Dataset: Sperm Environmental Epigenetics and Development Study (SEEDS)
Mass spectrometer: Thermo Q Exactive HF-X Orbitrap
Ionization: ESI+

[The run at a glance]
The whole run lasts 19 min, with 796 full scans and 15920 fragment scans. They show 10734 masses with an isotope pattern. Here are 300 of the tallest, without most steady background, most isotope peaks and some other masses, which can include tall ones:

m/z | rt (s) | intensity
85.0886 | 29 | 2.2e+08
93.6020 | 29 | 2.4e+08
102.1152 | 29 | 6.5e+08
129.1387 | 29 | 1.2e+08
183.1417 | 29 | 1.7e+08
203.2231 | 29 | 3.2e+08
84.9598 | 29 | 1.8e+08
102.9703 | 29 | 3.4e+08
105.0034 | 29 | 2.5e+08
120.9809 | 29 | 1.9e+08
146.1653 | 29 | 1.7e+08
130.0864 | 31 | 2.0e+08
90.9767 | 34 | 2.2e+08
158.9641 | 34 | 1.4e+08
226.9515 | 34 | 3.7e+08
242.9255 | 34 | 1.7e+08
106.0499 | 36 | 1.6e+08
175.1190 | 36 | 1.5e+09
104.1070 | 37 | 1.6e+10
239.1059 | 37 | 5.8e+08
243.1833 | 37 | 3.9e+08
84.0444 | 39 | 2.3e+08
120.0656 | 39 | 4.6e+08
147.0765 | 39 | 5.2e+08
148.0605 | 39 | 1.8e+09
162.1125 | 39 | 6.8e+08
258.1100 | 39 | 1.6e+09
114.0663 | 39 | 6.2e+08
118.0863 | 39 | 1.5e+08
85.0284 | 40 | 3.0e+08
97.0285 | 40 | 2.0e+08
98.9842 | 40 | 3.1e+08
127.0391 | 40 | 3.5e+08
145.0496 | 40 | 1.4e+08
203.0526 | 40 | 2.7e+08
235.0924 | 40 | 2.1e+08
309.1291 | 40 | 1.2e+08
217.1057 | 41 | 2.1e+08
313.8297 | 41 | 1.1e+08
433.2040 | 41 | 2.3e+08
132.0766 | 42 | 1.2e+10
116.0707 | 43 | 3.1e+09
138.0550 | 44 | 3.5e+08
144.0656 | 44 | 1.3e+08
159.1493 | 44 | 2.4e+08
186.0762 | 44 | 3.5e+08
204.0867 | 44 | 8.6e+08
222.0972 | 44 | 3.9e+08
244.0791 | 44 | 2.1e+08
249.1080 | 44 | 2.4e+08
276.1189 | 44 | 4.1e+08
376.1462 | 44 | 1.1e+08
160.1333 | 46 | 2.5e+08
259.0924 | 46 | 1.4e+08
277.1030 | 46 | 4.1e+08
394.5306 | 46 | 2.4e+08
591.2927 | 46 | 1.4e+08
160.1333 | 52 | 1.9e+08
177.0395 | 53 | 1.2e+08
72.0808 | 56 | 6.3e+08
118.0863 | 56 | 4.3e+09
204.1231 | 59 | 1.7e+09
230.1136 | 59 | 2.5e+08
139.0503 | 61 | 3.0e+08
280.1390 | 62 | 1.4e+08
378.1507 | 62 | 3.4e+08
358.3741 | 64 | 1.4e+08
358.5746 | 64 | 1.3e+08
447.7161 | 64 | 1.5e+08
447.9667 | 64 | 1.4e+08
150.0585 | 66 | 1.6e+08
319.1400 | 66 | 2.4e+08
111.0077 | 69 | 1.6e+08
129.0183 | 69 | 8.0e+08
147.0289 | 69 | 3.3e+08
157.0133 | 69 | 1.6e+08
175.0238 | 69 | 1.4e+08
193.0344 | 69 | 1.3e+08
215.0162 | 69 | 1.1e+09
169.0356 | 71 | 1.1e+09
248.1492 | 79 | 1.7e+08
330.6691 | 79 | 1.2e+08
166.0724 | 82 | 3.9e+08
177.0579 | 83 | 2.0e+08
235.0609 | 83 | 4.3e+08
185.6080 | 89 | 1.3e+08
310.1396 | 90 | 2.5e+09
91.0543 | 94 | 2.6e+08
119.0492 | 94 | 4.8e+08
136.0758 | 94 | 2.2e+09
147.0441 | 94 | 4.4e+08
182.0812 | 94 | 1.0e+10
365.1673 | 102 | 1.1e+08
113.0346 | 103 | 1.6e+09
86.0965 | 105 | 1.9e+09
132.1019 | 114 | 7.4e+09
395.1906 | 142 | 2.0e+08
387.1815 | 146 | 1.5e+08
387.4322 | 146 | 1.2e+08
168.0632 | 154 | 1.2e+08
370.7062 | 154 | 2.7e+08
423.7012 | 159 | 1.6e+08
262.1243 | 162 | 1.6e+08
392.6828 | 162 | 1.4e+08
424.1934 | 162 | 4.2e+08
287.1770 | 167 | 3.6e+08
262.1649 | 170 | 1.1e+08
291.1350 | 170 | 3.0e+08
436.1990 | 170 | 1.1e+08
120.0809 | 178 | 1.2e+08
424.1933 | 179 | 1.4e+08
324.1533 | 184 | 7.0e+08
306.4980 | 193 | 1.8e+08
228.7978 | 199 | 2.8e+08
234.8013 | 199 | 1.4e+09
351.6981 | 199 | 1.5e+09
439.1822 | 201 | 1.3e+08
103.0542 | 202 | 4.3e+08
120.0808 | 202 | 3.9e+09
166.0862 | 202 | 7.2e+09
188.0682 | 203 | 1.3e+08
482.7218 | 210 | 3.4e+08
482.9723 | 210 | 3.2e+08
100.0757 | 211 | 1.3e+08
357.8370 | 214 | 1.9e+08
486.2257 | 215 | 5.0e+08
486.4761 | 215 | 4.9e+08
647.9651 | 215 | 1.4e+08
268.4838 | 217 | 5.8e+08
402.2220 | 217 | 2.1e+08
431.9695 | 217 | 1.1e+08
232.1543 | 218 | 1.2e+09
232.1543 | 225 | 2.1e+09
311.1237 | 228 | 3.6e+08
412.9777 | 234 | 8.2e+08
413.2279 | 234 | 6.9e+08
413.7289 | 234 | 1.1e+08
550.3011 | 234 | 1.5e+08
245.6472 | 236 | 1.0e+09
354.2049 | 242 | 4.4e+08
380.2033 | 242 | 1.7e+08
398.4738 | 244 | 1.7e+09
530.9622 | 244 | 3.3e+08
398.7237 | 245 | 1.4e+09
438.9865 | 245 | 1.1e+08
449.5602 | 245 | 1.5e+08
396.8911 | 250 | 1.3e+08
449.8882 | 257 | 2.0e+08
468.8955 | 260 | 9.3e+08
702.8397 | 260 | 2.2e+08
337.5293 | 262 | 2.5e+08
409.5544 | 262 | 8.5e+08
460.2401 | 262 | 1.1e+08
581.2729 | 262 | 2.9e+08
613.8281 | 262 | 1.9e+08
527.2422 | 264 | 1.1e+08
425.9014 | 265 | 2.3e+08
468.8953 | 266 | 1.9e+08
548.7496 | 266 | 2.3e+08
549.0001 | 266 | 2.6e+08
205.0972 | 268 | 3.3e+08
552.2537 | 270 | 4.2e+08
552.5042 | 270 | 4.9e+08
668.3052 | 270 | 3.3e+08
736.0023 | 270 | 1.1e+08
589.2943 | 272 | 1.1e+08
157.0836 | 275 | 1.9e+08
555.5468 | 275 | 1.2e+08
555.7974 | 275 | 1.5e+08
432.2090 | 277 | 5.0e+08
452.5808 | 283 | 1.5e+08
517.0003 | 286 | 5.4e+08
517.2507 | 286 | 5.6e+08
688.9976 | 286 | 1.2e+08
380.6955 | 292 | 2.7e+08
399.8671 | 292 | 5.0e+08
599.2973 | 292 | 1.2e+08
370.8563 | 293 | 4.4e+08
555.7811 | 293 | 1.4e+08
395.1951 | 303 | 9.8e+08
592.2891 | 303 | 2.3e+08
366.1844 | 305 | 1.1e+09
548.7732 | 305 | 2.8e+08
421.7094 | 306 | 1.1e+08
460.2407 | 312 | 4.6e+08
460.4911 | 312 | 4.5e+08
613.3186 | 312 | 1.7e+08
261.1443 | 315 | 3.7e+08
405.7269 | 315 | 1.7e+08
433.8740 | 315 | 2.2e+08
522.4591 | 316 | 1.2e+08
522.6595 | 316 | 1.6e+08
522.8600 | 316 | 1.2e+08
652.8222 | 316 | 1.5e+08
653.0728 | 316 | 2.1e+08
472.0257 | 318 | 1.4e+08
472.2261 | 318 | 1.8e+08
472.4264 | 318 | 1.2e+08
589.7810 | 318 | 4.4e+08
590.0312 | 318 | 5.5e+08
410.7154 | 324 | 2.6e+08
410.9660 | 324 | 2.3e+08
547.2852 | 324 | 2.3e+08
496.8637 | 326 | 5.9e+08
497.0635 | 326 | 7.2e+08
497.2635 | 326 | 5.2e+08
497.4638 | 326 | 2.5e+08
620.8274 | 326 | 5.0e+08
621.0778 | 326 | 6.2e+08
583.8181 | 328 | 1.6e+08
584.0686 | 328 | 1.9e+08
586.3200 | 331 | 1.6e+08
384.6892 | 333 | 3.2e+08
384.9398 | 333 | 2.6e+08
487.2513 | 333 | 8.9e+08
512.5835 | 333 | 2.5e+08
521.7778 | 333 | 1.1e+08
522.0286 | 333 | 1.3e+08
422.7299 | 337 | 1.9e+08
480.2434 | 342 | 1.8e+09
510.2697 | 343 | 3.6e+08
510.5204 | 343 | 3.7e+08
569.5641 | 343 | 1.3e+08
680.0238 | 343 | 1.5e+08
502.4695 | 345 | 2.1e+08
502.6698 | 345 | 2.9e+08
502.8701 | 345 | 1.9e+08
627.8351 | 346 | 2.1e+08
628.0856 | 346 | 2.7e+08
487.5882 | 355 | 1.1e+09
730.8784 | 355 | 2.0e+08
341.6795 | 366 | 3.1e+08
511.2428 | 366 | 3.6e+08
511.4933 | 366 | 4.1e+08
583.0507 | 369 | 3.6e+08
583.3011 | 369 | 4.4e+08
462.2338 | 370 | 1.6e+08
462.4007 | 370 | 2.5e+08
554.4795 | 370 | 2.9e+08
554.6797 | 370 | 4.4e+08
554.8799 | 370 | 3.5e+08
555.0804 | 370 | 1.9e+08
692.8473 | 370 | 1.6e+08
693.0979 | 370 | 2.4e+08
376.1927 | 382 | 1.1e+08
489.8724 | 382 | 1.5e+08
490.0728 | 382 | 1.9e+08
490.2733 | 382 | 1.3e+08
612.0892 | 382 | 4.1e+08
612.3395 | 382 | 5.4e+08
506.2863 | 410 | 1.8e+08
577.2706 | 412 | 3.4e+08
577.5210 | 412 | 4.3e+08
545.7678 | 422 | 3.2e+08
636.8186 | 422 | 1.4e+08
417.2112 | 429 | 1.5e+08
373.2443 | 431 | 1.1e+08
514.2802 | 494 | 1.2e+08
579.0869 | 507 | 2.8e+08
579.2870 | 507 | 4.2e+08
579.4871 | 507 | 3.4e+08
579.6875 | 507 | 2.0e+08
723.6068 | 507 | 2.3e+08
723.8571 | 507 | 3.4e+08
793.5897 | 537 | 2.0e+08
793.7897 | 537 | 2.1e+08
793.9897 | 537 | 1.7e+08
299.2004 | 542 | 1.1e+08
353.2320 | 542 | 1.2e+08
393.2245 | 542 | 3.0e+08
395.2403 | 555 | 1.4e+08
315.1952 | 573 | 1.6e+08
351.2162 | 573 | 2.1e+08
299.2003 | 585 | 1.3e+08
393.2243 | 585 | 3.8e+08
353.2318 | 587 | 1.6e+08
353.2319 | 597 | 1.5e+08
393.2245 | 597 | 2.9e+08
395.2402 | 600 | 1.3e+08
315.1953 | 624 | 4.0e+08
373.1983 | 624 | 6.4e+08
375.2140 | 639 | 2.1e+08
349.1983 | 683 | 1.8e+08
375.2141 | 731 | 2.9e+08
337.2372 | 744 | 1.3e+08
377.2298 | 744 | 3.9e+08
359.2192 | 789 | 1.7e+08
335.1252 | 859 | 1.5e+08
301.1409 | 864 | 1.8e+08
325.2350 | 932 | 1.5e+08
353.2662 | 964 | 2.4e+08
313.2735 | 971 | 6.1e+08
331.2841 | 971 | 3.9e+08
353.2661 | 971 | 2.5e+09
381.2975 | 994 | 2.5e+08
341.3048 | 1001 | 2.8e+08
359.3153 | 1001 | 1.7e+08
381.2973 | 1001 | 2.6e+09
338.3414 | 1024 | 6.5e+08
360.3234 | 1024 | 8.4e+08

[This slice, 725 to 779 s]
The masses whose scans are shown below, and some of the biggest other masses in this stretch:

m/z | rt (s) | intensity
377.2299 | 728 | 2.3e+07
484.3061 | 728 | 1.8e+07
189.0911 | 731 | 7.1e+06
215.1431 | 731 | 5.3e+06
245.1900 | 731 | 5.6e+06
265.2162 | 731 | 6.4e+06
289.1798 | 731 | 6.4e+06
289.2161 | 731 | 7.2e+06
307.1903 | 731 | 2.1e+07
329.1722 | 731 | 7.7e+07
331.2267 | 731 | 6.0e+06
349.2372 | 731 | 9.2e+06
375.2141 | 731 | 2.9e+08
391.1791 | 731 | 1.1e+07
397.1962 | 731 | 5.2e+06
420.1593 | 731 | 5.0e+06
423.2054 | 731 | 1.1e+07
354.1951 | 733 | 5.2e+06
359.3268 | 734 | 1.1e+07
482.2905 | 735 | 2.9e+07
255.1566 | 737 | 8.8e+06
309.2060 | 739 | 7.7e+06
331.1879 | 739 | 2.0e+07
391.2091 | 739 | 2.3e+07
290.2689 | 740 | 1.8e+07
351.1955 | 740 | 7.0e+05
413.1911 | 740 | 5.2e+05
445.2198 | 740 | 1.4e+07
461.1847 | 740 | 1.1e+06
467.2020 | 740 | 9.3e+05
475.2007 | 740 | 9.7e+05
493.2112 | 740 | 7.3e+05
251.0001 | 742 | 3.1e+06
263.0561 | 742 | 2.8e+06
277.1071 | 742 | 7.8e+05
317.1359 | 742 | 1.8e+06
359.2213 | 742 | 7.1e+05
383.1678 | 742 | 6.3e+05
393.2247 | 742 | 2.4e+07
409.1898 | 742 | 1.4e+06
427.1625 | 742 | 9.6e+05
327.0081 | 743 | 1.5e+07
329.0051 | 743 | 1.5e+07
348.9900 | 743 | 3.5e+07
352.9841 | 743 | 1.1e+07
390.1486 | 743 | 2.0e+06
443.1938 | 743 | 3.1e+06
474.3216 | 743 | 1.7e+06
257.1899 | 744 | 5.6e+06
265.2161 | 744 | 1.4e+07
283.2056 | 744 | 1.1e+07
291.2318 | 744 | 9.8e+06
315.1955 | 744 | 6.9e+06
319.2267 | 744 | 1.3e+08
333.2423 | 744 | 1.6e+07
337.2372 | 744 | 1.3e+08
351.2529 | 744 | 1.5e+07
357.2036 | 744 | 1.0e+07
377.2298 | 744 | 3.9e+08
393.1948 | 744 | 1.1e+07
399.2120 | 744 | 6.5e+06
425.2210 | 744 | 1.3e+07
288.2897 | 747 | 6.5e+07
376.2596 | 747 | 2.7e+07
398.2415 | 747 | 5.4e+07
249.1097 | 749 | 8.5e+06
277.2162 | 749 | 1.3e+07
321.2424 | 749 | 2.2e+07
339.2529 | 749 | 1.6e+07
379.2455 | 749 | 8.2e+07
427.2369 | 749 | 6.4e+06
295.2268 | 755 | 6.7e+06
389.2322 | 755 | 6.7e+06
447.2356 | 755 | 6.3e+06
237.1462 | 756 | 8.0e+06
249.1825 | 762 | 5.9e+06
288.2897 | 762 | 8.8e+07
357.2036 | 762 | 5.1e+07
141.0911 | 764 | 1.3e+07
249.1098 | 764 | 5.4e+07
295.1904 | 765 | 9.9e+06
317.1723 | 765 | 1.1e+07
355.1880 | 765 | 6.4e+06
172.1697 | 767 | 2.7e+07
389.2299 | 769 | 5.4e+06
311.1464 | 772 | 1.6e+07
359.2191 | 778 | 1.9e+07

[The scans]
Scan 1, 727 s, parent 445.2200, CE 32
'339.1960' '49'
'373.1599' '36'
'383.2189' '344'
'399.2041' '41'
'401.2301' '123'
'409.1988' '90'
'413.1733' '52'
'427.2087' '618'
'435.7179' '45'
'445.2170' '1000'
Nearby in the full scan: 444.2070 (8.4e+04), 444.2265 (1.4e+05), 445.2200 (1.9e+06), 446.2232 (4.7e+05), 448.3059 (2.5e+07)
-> Candidate ion formulas, none certain: C23H34NaO7+ 0.83. The first would be C23H34O7 as [M+Na]+. Under C23H34NaO7+: assigned product ions: 427.2087 C23H32NaO6+, 401.2301 C22H34NaO5+, 383.2189 C22H32NaO4+, 339.1960 C22H27O3+. Neutral losses: H2O to 427.2087, 2 H2O to 409.1988, CO2 to 401.2301.

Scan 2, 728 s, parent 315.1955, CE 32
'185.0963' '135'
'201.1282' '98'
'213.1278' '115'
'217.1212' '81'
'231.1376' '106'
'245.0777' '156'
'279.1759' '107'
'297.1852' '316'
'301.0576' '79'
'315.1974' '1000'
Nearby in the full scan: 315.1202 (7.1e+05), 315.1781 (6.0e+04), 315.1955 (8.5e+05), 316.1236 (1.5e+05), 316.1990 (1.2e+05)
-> The ion is C20H27O3+. May be an in-source fragment.
Peak assignments: 185.0963: C13H13O+; 201.1282: C14H17O+; 213.1278: C15H17O+; 231.1376: C15H19O2+; 297.1852: C20H25O2+; 315.1974: C20H27O3+ (precursor)

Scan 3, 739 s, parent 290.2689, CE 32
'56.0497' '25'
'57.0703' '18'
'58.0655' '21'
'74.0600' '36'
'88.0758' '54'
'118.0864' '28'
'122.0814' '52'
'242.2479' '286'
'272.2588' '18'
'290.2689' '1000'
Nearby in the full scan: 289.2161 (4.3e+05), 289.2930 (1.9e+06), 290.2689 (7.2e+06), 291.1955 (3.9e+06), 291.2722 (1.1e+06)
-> The ion is C16H36NO3+. Likely class: Organonitrogen compounds.
Peak assignments: 56.0497: C3H6N+; 57.0703: C4H9+; 58.0655: C3H8N+; 74.0600: C3H8NO+; 88.0758: C4H10NO+; 118.0864: C5H12NO2+; 122.0814: C4H12NO3+; 242.2479: C15H32NO+; 272.2588: C16H34NO2+; 290.2689: C16H36NO3+ (precursor)

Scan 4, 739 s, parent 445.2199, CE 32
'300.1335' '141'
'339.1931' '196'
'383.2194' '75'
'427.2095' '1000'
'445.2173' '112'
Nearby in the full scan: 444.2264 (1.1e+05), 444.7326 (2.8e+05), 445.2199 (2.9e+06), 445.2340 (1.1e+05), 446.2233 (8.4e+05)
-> Tentative composition C23H34NaO7+.
Peak assignments: 300.1335: C16H21NaO4+•; 339.1931: C20H28NaO3+; 383.2194: C22H32NaO4+; 427.2095: C23H32NaO6+; 445.2173: C23H34NaO7+ (precursor)

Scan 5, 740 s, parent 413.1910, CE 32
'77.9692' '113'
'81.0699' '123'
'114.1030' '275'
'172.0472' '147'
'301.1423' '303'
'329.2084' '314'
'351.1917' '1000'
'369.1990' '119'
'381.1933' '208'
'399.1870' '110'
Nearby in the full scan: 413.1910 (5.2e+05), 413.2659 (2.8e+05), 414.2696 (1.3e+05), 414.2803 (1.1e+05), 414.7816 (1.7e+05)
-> Candidate ion formulas, none certain: C18H26N6NaO4+ 0.10. Low-mass fragments fit 114.1030 C5H12N3+, 81.0699 C6H9+. The spectrum may be mixed.

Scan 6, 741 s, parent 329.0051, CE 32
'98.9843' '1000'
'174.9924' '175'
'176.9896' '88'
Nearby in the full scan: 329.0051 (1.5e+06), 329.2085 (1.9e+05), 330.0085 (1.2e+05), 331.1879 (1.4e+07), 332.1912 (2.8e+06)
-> Tentative composition C9H19Cl3O4P+. What was isolated is the M+2 isotope of that ion.

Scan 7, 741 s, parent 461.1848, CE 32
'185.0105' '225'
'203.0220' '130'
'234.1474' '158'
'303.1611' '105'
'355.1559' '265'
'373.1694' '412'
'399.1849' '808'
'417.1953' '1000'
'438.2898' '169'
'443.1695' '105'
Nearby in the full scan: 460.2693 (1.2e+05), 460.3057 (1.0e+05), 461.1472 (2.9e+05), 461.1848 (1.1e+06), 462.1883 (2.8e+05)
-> Candidate ion formulas, none certain: C22H29N4O5S+ 0.19. Neutral losses: CO2 to 417.1953.

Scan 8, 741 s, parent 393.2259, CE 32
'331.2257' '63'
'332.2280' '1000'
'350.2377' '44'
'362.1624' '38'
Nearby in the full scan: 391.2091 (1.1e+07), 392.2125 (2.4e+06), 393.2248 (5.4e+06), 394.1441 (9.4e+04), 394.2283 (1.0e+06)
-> Tentative composition C20H34NaO6+. A better scan would help confirm this. Much of the strong signal is not assigned to this ion.

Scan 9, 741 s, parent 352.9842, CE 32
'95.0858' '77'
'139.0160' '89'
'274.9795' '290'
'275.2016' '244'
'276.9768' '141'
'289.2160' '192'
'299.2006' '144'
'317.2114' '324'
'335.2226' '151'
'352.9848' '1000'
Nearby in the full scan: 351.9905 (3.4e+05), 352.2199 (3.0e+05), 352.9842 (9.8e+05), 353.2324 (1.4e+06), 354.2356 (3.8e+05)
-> Reads as inorganic or metal-containing ion. A better scan would help confirm this. The spectrum may be mixed.

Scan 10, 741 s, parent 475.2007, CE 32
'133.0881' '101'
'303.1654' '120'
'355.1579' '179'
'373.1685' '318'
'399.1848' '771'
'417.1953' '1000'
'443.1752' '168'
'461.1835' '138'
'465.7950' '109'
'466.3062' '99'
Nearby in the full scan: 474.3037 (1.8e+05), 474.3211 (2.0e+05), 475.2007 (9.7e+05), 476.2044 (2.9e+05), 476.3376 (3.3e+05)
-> Neutral losses: CH4O to 443.1752.

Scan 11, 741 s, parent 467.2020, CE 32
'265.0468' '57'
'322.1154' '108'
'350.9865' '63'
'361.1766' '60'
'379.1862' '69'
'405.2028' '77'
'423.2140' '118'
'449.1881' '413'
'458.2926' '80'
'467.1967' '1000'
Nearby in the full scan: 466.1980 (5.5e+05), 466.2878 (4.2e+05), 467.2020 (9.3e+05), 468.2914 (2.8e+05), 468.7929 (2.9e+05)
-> Not annotated.

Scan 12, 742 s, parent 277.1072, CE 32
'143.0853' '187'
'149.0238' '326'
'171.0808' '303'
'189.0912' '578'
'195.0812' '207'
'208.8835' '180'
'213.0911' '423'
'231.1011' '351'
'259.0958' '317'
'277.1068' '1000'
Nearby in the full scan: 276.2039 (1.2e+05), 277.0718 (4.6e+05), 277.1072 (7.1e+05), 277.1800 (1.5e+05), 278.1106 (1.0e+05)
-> C15H17O5+; most likely C15H16O5 as [M+H]+. No structure assigned.
Peak assignments: 143.0853: C11H11+; 149.0238: C8H5O3+; 171.0808: C12H11O+; 189.0912: C12H13O2+; 195.0812: C14H11O+; 213.0911: C14H13O2+; 231.1011: C14H15O3+; 259.0958: C15H15O4+; 277.1068: C15H17O5+ (precursor)

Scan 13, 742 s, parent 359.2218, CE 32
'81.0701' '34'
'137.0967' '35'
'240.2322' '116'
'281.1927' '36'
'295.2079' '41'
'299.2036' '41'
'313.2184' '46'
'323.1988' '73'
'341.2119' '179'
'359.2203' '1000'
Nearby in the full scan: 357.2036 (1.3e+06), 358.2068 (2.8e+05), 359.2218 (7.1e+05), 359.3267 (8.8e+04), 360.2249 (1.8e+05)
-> The ion is C22H31O4+.
Chance of each structure for C22H30O4 [M+H]+: Canrenoic acid, CC12CCC(=O)C=C1C=CC1C2CCC2(C)C1CCC2(O)CCC(=O)O: 0.26; CC12CCC(=O)CC1C(=O)CC1C2CCC2(C)C1CCC21CCC(=O)O1: 0.08; CC12CCC(=O)CC1CCC1C2CCC2(C)C1CCC2(O)C#CC(=O)O: 0.05; none of these: 0.61
Peak assignments: 81.0701: C6H9+; 137.0967: C9H13O+; 341.2119: C22H29O3+; 359.2203: C22H31O4+ (precursor)

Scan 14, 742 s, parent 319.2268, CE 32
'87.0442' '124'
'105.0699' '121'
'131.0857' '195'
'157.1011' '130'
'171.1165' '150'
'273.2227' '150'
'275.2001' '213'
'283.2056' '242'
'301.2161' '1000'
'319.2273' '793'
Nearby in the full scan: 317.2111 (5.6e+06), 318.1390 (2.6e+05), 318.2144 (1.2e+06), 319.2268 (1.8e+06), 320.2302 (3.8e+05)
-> The ion is C20H31O3+.
Peak assignments: 87.0442: C4H7O2+; 105.0699: C8H9+; 131.0857: C10H11+; 157.1011: C12H13+; 171.1165: C13H15+; 275.2001: C18H27O2+; 283.2056: C20H27O+; 301.2161: C20H29O2+; 319.2273: C20H31O3+ (precursor)

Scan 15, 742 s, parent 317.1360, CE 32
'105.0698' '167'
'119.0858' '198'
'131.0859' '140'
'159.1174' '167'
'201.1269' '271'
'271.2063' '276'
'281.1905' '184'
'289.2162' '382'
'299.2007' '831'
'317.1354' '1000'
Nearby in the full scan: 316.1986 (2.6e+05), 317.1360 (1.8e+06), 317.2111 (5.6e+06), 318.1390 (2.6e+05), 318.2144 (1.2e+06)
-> C16H22NaO5+; most likely C16H22O5 as [M+Na]+. No structure assigned. The spectrum may be mixed.
Peak assignments: 105.0698: C8H9+; 119.0858: C9H11+; 131.0859: C10H11+; 159.1174: C12H15+; 201.1269: C14H17O+; 317.1354: C16H22NaO5+ (precursor)

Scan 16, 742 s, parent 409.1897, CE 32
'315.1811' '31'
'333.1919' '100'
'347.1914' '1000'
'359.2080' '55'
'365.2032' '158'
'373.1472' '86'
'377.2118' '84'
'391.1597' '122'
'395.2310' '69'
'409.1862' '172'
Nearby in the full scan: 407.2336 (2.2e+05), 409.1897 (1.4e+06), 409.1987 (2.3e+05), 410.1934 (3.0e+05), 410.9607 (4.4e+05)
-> Candidate ion formulas, none certain: C18H35O6P2+ 0.19.

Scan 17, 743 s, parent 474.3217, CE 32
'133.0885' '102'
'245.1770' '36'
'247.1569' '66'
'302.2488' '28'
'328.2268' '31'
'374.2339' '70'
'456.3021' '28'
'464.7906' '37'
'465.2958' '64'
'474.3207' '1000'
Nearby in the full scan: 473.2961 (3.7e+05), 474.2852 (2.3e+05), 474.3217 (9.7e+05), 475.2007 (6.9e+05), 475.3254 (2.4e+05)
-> Tentative composition C28H44NO5+.
Peak assignments: 245.1770: C16H23NO+•; 247.1569: C15H21NO2+•; 302.2488: C20H32NO+; 328.2268: C21H30NO2+; 374.2339: C22H32NO4+; 474.3207: C28H44NO5+ (precursor)

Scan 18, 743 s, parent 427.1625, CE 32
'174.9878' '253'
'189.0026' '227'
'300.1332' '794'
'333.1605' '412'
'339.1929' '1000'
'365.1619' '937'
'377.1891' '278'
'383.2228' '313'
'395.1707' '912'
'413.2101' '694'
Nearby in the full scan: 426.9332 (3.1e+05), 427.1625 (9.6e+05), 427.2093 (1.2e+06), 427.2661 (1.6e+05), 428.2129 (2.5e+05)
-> Unassigned. The spectrum may be mixed.

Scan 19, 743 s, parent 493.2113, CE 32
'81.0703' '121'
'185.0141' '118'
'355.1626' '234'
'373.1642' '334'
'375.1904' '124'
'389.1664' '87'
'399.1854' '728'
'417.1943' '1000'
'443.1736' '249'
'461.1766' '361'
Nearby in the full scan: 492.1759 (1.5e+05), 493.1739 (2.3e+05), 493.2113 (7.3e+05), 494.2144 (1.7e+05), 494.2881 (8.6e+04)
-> Low-mass fragments fit 81.0703 C6H9+.

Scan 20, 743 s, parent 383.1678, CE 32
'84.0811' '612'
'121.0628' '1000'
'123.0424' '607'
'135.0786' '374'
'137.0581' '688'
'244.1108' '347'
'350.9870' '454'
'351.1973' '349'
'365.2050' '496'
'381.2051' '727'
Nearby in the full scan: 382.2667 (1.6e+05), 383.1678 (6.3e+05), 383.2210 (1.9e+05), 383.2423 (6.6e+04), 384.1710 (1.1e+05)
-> Low-mass fragments fit 84.0811 C5H10N+. Often a marker: 84.0811 (lysine or pipecolate immonium); isomers are possible.

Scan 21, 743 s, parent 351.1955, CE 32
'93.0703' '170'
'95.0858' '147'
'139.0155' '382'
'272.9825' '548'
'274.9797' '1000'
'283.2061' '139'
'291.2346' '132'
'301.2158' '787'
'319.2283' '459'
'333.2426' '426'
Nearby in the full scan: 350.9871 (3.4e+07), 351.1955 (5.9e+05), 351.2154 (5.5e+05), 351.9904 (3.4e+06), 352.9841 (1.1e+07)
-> Tentative composition C23H27O3+. A better scan would help confirm this. The spectrum may be mixed.

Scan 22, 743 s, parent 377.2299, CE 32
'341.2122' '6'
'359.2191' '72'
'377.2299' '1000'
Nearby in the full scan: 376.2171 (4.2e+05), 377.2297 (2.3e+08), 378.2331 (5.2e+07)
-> Tentatively dinoprost, CCCCCC(O)C=CC1C(O)CC(O)C1CC=CCCCC(=O)O (C20H34O5, [M+Na]+). Likely class: Fatty Acyls.
Chance of each structure for C20H34O5 [M+Na]+: dinoprost, CCCCCC(O)C=CC1C(O)CC(O)C1CC=CCCCC(=O)O: 0.68; 5-F2c-IsoP, CCCCCC=CCC1C(O)CC(O)C1C=CC(O)CCCC(=O)O: 0.05; CCCCCC1C(=O)CC(O)C1C=CC(O)CCCCCCC(=O)O: 0.04; CCC(O)C=CC1C(O)CC(O)C1CC=CCCCCCCC(=O)O: 0.04; none of these: 0.19
Peak assignments: 359.2191: C20H32NaO4+; 377.2299: C20H34NaO5+ (precursor)

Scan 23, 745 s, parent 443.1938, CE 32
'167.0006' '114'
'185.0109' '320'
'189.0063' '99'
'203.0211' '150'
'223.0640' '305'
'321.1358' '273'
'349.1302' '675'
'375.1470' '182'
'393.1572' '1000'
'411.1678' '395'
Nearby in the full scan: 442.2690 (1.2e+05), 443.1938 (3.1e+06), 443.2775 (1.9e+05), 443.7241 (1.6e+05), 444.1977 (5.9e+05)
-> Neutral losses: CH4O to 411.1678.

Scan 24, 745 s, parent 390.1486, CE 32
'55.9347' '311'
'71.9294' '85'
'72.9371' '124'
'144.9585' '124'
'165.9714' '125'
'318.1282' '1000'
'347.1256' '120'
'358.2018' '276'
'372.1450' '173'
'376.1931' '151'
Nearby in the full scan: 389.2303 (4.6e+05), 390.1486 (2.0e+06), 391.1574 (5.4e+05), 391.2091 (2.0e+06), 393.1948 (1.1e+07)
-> No confident match or formula.

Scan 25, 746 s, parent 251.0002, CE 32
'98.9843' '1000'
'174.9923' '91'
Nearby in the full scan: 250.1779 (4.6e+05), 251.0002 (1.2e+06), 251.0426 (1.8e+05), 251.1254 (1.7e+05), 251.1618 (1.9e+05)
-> C6H14Cl2O4P+; most likely C6H13Cl2O4P as [M+H]+. No structure assigned. Likely class: Organic phosphoric acids and derivatives.
Chance of each structure for C6H13Cl2O4P [M+H]+: Bis-(1-chloro-2-propyl) phosphate, CC(CCl)OP(=O)(O)OC(C)CCl: 0.48; none of these: 0.52

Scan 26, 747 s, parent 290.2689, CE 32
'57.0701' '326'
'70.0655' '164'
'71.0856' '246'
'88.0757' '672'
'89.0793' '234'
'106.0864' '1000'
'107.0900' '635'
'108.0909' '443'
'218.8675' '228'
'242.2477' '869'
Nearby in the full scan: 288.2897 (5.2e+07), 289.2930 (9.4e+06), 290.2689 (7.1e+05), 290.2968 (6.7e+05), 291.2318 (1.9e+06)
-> The ion is C16H36NO3+.
Chance of each structure for C16H36NO3 [M]+: dodecyl-hydroxy-bis(2-hydroxyethyl)azanium, CCCCCCCCCCCC[N+](O)(CCO)CCO: 0.12; none of these: 0.88
Peak assignments: 57.0701: C4H9+; 70.0655: C4H8N+; 71.0856: C5H11+; 88.0757: C4H10NO+; 106.0864: C4H12NO2+; 242.2477: C15H32NO+

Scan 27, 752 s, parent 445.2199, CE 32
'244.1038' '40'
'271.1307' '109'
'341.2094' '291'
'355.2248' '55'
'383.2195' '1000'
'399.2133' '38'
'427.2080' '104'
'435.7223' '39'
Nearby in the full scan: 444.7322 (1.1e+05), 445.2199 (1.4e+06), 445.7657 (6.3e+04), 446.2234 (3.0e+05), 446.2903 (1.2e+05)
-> Tentative composition C23H34NaO7+.
Peak assignments: 271.1307: C15H20NaO3+; 341.2094: C20H30NaO3+; 355.2248: C21H32NaO3+; 383.2195: C22H32NaO4+; 427.2080: C23H32NaO6+

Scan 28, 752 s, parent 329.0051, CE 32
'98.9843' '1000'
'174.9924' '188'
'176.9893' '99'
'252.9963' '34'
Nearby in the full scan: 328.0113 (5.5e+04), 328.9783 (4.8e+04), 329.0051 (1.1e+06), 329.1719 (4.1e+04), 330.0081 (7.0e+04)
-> Tentative composition C9H19Cl3O4P+. What was isolated is the M+2 isotope of that ion.

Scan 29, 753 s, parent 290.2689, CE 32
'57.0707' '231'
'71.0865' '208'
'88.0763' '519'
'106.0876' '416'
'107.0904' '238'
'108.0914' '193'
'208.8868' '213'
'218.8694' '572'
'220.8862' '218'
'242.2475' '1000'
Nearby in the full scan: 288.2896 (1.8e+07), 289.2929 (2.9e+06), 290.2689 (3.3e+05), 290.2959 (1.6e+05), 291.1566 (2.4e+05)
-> The ion is C16H36NO3+. A better scan would help confirm this.

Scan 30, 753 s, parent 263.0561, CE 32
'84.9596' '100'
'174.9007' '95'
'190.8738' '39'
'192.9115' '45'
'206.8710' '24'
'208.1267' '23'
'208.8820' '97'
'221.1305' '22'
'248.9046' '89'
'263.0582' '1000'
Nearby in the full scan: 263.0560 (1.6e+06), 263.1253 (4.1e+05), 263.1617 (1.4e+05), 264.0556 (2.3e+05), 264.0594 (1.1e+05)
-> Reads as inorganic or metal-containing ion.

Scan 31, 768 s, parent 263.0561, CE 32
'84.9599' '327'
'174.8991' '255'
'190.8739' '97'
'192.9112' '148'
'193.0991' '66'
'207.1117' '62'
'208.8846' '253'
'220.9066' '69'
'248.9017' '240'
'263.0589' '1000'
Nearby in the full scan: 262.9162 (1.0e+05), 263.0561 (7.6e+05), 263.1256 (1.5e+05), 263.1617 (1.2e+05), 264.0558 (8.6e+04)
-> Reads as inorganic or metal-containing ion.

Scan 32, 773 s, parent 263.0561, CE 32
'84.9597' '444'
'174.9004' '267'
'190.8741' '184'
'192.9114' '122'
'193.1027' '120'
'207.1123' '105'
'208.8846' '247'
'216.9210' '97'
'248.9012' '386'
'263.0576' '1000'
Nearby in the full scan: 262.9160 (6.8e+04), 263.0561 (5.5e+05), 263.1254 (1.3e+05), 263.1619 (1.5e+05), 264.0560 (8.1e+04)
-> Reads as inorganic or metal-containing ion.

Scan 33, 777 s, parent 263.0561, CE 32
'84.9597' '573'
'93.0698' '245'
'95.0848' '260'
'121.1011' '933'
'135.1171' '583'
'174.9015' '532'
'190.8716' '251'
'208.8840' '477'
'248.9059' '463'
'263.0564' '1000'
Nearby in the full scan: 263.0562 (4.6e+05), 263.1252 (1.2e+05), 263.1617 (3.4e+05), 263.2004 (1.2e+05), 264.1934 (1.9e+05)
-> Reads as inorganic or metal-containing ion. A better scan would help confirm this. The spectrum may be mixed.

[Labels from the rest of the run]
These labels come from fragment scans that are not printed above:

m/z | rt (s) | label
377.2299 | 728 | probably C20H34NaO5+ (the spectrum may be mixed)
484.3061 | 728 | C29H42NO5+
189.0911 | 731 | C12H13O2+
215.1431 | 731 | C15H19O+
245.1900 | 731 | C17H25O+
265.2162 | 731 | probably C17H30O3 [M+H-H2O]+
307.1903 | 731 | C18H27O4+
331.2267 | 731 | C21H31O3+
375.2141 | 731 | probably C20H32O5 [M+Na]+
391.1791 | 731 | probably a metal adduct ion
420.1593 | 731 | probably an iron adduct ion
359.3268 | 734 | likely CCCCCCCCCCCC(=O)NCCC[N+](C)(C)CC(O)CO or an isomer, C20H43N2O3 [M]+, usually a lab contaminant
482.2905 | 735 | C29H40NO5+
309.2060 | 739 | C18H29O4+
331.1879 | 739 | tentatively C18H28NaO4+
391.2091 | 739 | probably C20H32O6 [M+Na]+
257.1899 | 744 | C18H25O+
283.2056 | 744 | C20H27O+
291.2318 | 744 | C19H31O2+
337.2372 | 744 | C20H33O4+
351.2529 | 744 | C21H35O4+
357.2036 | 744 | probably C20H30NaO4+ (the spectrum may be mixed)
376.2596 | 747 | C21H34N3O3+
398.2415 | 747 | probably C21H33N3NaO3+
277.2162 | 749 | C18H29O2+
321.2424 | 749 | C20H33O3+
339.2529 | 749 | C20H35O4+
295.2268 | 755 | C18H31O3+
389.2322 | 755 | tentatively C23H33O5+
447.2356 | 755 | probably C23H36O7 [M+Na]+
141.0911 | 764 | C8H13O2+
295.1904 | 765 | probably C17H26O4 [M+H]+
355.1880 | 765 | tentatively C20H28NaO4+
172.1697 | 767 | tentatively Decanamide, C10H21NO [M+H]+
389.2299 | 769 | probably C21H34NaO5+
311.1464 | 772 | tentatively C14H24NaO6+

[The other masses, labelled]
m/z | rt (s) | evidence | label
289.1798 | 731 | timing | probably [M+H-H2O]+ of the molecule that gives 307.1903 (C18H26O4)
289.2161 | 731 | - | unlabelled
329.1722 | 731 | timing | probably [M+Na]+ of the molecule that gives 307.1903 (C18H26O4)
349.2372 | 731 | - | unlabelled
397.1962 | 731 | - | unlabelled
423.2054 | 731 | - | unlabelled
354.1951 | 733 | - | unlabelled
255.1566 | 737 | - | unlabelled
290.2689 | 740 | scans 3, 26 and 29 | C16H36NO3+
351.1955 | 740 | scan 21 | tentatively C23H27O3+ (the spectrum may be mixed)
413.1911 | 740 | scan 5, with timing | probably [M+2Na-H]+ of the molecule that gives 391.2091 (C20H32O6)
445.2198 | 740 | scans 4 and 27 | tentatively C23H34NaO7+
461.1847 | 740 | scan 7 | unlabelled
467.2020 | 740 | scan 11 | unlabelled
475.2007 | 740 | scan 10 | unlabelled
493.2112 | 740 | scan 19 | unlabelled
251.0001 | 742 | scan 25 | probably C6H13Cl2O4P [M+H]+
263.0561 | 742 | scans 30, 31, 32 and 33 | probably an inorganic or metal-containing ion
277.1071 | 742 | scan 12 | probably C15H16O5 [M+H]+
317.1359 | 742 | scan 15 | probably C16H22O5 [M+Na]+ (the spectrum may be mixed)
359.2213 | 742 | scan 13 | C22H31O4+
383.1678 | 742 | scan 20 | unlabelled
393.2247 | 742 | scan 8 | tentatively C20H34NaO6+ (the spectrum may be mixed)
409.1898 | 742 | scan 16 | unlabelled
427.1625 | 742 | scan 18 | unlabelled
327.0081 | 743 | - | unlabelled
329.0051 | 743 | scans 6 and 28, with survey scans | probably an isotope peak of 327.0081
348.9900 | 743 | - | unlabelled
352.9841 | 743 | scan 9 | probably an inorganic or metal-containing ion
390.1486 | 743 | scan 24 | unlabelled
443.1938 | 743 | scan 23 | unlabelled
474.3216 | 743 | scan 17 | tentatively C28H44NO5+
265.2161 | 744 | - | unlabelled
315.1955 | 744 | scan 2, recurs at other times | C20H27O3+ (perhaps background, or a peak's tail)
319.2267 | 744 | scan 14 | C20H31O3+
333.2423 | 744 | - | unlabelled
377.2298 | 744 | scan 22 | tentatively dinoprost, C20H34O5 [M+Na]+
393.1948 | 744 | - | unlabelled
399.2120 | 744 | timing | probably [M+2Na-H]+ of the molecule that gives 377.2298 (tentatively dinoprost)
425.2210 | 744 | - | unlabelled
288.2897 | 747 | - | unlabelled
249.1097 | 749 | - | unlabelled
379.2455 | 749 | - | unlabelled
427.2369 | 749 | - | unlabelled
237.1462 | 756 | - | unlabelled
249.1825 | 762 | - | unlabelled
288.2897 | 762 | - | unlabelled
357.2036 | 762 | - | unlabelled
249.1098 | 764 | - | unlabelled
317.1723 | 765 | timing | probably [M+Na]+ of the molecule that gives 295.1904 (C17H26O4)
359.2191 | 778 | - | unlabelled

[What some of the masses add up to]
- At 731 s, 3 masses probably come from one molecule, C18H26O4: 307.1903 [M+H]+, 329.1722 [M+Na]+ and 289.1798 [M+H-H2O]+.
- At 739 s, 2 masses probably come from one molecule, C20H32O6: 391.2091 [M+Na]+ and 413.1911 [M+2Na-H]+.
- At 744 s, 2 masses probably come from one molecule, tentatively dinoprost (C20H34O5): 377.2298 [M+Na]+ and 399.2120 [M+2Na-H]+.
- At 765 s, 2 masses probably come from one molecule, C17H26O4: 295.1904 [M+H]+ and 317.1723 [M+Na]+.